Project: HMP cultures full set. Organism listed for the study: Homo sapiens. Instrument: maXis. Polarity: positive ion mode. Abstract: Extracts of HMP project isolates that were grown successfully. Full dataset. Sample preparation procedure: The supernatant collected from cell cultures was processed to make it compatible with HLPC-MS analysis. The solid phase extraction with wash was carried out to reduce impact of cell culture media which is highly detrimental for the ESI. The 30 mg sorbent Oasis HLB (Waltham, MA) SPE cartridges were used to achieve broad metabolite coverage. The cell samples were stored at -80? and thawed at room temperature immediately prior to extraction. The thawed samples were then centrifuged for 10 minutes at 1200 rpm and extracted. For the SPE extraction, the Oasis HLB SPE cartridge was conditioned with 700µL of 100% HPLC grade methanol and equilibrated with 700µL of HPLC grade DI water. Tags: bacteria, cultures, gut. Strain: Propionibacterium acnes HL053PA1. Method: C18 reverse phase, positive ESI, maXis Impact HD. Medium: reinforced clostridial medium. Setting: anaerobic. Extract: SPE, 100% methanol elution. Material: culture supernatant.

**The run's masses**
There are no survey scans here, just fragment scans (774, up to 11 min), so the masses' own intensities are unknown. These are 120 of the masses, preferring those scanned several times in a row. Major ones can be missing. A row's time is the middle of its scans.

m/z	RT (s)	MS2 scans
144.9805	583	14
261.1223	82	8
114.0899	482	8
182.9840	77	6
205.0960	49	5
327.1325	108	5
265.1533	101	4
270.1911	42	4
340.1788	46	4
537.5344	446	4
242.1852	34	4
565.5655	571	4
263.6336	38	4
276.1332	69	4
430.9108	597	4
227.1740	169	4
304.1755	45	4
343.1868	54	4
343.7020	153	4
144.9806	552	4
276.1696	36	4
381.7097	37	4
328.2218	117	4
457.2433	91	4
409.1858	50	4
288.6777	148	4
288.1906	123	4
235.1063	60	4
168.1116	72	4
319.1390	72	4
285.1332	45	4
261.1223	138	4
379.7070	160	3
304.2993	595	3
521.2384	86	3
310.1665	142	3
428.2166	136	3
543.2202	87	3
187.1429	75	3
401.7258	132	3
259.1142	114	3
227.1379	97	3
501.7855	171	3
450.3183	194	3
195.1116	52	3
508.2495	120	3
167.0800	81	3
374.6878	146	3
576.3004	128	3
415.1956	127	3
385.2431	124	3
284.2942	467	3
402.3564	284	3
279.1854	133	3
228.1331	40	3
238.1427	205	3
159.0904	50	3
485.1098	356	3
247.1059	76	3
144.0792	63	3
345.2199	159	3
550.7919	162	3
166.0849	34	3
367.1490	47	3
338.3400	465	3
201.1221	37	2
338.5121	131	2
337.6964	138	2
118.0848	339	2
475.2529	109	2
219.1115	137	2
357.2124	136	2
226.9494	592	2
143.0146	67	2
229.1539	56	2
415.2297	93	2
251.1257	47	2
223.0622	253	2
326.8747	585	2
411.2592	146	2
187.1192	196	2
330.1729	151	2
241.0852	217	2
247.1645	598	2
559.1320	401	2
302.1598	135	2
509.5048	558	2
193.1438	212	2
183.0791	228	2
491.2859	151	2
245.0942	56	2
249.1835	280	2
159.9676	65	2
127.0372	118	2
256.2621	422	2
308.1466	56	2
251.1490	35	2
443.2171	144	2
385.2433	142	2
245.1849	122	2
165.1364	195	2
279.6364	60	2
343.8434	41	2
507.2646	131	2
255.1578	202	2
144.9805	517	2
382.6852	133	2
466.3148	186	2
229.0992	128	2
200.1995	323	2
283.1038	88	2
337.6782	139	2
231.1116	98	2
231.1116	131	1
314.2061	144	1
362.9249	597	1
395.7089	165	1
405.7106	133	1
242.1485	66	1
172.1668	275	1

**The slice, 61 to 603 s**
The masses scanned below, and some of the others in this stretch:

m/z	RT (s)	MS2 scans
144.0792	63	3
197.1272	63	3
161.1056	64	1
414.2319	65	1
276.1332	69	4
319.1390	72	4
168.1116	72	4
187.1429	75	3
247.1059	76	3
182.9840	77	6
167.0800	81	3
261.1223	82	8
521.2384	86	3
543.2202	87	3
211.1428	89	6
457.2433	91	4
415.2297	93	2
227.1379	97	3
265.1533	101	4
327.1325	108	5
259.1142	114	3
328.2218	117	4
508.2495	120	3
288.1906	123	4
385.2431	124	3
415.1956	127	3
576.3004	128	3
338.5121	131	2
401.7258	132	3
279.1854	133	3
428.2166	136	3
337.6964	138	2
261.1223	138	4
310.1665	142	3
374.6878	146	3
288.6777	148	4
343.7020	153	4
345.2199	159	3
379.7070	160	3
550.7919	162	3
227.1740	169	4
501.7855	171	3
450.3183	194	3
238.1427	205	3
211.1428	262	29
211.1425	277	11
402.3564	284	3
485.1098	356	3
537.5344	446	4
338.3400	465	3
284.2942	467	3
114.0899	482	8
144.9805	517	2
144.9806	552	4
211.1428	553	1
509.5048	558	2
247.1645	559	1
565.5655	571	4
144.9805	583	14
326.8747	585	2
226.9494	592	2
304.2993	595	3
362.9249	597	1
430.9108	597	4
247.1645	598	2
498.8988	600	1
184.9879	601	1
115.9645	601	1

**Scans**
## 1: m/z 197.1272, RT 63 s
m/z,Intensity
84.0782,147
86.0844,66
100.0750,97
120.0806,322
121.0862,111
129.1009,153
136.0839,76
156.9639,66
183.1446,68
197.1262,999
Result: The ion is C10H17N2O2+. This scan alone may not settle the call.

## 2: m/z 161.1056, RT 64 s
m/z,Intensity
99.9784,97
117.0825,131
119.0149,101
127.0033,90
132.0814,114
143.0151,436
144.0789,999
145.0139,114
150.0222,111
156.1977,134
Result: Mass differences fit NH3 to 144.0789.

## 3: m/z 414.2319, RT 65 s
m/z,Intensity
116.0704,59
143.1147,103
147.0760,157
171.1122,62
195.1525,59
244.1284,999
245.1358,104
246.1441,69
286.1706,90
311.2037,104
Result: C18H32N5O6+; most likely C18H31N5O6 as [M+H]+. No structure assigned. This scan alone may not settle the call. Estimated probability 0.88.
Ranked candidates for C18H31N5O6 [M+H]+:
  0.09 CCC(C)C(NC(=O)CN)C(=O)N1CCCC1C(=O)NC(CCC(N)=O)C(=O)O (in silico)
  0.04 CC(C)CC(NC(=O)CN)C(=O)N1CCCC1C(=O)NC(CCC(N)=O)C(=O)O (in silico)
  0.87 none of these
Peaks:
  286.1706 C8H24N5O6+
  246.1441 C10H20N3O4+
  244.1284 C10H18N3O4+
  171.1122 C8H15N2O2+
  147.0760 C5H11N2O3+
  116.0704 C5H10NO2+

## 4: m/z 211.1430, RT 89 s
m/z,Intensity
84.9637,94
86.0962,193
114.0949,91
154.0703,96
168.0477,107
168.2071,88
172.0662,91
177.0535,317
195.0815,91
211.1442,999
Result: The ion is C11H19N2O2+. This scan alone may not settle the call.

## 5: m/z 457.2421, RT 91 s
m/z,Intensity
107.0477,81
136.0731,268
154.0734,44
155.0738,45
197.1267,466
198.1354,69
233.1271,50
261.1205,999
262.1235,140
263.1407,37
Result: [M+H]+ of C24H32N4O5; a weak lead is Mabetailiamide, CC(C)C1NC(=O)C2CCCN2C(=O)C(Cc2ccc(O)cc2)NC(=O)C2CCCN2C1=O or something close to it. Estimated probability 0.57. Likely class: Carboxylic acids and derivatives.
Peaks:
  261.1205 C9H17N4O5+
  233.1271 C13H17N2O2+
  197.1267 C10H17N2O2+

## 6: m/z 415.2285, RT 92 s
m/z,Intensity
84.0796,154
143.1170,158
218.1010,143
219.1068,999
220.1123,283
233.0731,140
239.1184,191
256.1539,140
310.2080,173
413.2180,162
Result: Ion formula probably C20H32N4NaO4+. This ion alone may not settle the call. Estimated probability 0.57.
Peaks:
  310.2080 C14H29N3NaO3+
  256.1539 C13H22NO4+
  143.1170 C7H15N2O+
  84.0796 C5H10N+

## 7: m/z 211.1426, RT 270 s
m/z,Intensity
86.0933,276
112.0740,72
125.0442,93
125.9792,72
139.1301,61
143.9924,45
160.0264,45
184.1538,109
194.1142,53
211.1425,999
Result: Ion formula probably C11H19N2O2+. This scan alone may not settle the call.

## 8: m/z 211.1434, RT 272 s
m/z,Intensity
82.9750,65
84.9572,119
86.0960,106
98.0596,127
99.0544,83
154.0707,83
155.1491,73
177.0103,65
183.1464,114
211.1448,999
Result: [M+H]+ of C11H18N2O2; a weak lead is Cyclo(proline-leucine), CC(C)CC1NC(=O)C2CCCN2C1=O or something close to it.

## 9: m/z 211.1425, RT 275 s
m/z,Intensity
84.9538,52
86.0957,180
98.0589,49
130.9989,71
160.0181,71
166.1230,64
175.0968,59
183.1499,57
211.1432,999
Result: C11H19N2O2+; most likely C11H18N2O2 as [M+H]+. No structure assigned. This scan alone may not settle the call. Estimated probability 0.71.
Ranked candidates for C11H18N2O2 [M+H]+:
  0.17 Cyclo(proline-leucine), CC(C)CC1NC(=O)C2CCCN2C1=O
  0.08 CCCCC1NC(=O)C2CCCN2C1=O
  0.03 CC(C)CC1NC(=O)C=CCCNC1=O (in silico)
  0.72 none of these
Peaks:
  211.1432 C11H19N2O2+ precursor
  183.1499 C10H19N2O+ loss of CO
  166.1230 C10H16NO+ loss of CH3NO
  98.0589 C5H8NO+
  86.0957 C5H12N+

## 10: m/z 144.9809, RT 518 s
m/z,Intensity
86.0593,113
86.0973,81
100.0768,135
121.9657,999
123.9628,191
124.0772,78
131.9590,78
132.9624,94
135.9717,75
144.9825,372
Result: Reads as inorganic or metal-containing ion. Estimated probability 0.80.

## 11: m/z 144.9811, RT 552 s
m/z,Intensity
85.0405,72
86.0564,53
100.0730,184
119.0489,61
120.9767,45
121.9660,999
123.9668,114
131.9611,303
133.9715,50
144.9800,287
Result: Reads as inorganic or metal-containing ion. Estimated probability 0.80.

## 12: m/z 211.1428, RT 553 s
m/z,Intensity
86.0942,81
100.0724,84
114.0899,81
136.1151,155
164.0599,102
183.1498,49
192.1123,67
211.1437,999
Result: The ion is C11H19N2O2+. This scan alone may not settle the call.

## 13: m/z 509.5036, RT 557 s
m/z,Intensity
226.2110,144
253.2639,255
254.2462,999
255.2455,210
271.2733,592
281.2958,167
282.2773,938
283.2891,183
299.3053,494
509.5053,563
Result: Likely N-[2-(tetradecanoylamino)ethyl]hexadecanamide, CCCCCCCCCCCCCCCC(=O)NCCNC(=O)CCCCCCCCCCCCC or a close isomer (C32H64N2O2, [M+H]+). Estimated probability 0.75. Likely class: Fatty Acyls.
Peaks:
  509.5053 C32H65N2O2+ precursor
  299.3053 C18H39N2O+
  282.2773 C18H36NO+
  281.2958 C18H37N2+
  271.2733 C16H35N2O+
  254.2462 C16H32NO+
  253.2639 C16H33N2+

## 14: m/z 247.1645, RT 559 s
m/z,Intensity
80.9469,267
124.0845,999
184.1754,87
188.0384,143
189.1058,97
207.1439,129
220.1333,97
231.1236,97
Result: Ion formula probably C12H19N6+. This scan alone may not settle the call. Much of the strong signal is not assigned to this ion.

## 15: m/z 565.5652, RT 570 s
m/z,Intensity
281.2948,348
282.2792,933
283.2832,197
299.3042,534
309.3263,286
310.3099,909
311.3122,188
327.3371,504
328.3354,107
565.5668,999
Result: Likely N-[2-(hexadecanoylamino)ethyl]octadecanamide, CCCCCCCCCCCCCCCCCC(=O)NCCNC(=O)CCCCCCCCCCCCCCC or a close isomer (C36H72N2O2, [M+H]+). Estimated probability 0.72.
Peaks:
  565.5668 C36H73N2O2+ precursor
  327.3371 C20H43N2O+
  310.3099 C20H40NO+
  309.3263 C20H41N2+
  299.3042 C18H39N2O+
  282.2792 C18H36NO+
  281.2948 C18H37N2+

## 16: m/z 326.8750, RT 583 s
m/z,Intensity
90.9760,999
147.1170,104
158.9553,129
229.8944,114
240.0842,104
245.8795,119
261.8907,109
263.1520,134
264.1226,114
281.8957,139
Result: Probably not a sample metabolite as such: salt cluster ion, C2H4O4Cl2F3Na3K+. This scan alone may not settle the call. Estimated probability 0.90.

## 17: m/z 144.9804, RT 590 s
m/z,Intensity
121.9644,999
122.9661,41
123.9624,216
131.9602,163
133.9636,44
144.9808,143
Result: Reads as inorganic or metal-containing ion. Estimated probability 0.80.

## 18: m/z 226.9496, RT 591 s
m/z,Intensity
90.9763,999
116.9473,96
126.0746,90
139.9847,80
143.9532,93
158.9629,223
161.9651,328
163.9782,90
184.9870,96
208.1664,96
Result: Reads as salt cluster ion. This scan alone may not settle the call. Estimated probability 0.95.

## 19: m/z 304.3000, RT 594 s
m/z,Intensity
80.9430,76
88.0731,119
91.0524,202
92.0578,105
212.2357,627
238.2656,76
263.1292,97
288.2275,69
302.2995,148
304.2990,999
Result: The ion is C21H38N+.

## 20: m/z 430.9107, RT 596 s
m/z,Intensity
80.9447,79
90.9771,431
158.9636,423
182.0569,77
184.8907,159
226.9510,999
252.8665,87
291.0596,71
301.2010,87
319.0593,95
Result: Reads as salt cluster ion. Estimated probability 0.80.

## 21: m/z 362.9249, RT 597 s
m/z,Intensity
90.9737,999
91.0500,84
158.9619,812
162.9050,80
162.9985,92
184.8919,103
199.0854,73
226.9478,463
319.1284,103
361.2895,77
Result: Reads as salt cluster ion. Estimated probability 0.80.

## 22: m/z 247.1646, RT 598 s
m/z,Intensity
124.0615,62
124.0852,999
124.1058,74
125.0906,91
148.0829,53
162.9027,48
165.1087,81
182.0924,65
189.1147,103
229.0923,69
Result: Ion formula probably C12H19N6+. This scan alone may not settle the call. Much of the strong signal is not assigned to this ion.

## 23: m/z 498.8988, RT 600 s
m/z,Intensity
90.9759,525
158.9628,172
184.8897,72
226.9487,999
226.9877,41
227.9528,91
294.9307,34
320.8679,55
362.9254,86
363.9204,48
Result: Reads as salt cluster ion. Estimated probability 0.80.

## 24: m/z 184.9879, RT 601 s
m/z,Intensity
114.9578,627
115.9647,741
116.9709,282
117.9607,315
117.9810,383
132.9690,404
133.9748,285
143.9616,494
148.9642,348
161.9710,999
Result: Reads as inorganic or metal-containing ion. Estimated probability 0.80.

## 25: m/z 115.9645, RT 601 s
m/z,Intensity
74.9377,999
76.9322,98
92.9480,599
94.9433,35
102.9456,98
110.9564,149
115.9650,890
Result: Reads as inorganic or metal-containing ion. Estimated probability 0.80.

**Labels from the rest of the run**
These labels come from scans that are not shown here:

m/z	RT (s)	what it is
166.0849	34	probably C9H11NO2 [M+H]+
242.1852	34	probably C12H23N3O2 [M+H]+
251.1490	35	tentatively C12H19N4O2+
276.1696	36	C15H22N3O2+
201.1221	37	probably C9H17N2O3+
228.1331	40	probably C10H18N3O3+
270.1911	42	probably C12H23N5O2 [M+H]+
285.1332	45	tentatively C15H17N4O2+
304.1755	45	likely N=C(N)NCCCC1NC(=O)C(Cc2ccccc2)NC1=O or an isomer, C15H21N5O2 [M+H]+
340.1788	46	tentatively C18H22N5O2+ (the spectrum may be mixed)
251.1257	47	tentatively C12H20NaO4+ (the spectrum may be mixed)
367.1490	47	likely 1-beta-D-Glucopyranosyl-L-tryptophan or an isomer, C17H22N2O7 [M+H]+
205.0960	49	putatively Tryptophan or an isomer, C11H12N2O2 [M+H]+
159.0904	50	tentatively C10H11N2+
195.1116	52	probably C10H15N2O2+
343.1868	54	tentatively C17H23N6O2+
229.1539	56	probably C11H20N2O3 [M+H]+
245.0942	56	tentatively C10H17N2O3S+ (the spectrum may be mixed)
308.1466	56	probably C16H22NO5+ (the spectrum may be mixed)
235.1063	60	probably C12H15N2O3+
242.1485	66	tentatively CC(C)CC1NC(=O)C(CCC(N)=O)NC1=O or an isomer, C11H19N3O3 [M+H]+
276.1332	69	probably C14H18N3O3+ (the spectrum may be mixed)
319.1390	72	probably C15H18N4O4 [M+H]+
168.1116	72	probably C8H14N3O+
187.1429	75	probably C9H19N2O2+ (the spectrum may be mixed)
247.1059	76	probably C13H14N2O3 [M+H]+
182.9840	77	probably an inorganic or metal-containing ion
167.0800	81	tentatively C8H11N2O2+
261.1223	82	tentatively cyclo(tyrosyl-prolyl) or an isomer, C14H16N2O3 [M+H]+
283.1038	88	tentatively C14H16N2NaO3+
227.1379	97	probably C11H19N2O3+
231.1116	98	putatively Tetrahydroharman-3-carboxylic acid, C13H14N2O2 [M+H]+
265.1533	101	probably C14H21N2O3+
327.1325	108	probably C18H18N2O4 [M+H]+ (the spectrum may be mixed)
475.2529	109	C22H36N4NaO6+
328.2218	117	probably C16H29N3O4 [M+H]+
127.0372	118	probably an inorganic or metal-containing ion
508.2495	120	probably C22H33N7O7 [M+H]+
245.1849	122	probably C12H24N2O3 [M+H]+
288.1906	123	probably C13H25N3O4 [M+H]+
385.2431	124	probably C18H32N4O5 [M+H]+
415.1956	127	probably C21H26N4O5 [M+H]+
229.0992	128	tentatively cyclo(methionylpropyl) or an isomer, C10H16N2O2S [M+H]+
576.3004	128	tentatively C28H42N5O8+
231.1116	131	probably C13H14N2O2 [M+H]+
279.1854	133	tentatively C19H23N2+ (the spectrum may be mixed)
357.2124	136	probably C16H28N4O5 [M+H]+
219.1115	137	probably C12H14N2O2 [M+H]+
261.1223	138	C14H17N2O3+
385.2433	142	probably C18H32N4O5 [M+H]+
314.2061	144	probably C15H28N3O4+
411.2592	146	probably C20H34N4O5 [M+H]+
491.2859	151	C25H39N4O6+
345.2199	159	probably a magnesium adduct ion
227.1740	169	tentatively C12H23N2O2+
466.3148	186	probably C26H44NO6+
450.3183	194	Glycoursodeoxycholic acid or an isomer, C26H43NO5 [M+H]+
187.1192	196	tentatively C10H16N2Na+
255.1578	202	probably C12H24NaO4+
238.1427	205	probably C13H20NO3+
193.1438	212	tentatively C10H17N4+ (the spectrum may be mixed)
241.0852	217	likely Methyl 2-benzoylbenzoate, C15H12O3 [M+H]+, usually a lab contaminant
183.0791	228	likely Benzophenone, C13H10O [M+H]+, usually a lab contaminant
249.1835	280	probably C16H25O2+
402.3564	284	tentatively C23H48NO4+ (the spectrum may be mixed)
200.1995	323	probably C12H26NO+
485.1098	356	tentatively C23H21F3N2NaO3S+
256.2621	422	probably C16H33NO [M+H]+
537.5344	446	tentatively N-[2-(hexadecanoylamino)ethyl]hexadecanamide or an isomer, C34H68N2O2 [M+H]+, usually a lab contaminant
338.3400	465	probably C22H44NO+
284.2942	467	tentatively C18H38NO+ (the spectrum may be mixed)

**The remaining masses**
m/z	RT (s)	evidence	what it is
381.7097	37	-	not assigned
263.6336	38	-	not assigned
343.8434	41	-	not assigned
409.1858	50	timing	probably [2M+H]+ of the molecule that gives 205.0960 (putatively Tryptophan or an isomer)
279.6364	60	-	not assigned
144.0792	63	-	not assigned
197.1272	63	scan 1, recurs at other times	probably C10H17N2O2+ (perhaps background, or a peak's tail)
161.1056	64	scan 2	not assigned
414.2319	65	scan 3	probably C18H31N5O6 [M+H]+
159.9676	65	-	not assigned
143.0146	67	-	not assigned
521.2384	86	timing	probably [2M+H]+ of the molecule that gives 261.1223 (tentatively cyclo(tyrosyl-prolyl) or an isomer)
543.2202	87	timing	probably [2M+Na]+ of the molecule that gives 261.1223 (tentatively cyclo(tyrosyl-prolyl) or an isomer)
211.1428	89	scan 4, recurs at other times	probably C11H19N2O2+ (perhaps background, or a peak's tail)
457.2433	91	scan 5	tentatively Mabetailiamide or an isomer, C24H32N4O5 [M+H]+
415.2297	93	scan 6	tentatively C20H32N4NaO4+
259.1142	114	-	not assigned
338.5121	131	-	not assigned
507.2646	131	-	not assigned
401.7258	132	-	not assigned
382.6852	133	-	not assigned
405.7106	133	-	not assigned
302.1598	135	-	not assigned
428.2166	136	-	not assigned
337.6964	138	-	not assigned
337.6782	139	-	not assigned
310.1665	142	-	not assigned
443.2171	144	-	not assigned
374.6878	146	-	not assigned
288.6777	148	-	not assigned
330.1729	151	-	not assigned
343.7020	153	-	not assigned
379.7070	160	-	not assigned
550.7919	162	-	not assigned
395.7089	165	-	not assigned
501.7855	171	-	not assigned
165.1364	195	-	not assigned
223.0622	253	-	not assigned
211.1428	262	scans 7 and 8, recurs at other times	tentatively Cyclo(proline-leucine) or an isomer, C11H18N2O2 [M+H]+ (perhaps background, or a peak's tail)
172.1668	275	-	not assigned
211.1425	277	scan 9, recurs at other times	probably C11H18N2O2 [M+H]+ (perhaps background, or a peak's tail)
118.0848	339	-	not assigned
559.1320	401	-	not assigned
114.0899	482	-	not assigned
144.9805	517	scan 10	probably an inorganic or metal-containing ion
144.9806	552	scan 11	probably an inorganic or metal-containing ion
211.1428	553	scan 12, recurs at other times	probably C11H19N2O2+ (perhaps background, or a peak's tail)
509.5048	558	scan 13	likely N-[2-(tetradecanoylamino)ethyl]hexadecanamide or an isomer, C32H64N2O2 [M+H]+, usually a lab contaminant
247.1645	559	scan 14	tentatively C12H19N6+ (the spectrum may be mixed)
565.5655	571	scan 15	likely N-[2-(hexadecanoylamino)ethyl]octadecanamide or an isomer, C36H72N2O2 [M+H]+, usually a lab contaminant
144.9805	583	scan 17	probably an inorganic or metal-containing ion
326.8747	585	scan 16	probably a salt cluster ion
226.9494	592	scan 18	probably a salt cluster ion
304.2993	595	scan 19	probably C21H38N+
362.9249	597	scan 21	probably a salt cluster ion
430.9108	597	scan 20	probably a salt cluster ion
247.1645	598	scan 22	tentatively C12H19N6+ (the spectrum may be mixed)
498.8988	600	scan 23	probably a salt cluster ion
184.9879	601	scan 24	probably an inorganic or metal-containing ion
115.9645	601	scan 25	probably an inorganic or metal-containing ion

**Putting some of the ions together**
- At 49 s, 2 masses probably come from one molecule, putatively Tryptophan or an isomer (C11H12N2O2): 205.0960 [M+H]+ and 409.1858 [2M+H]+.
- At 82 s, 3 masses probably come from one molecule, tentatively cyclo(tyrosyl-prolyl) or an isomer (C14H16N2O3): 261.1223 [M+H]+, 521.2384 [2M+H]+ and 543.2202 [2M+Na]+.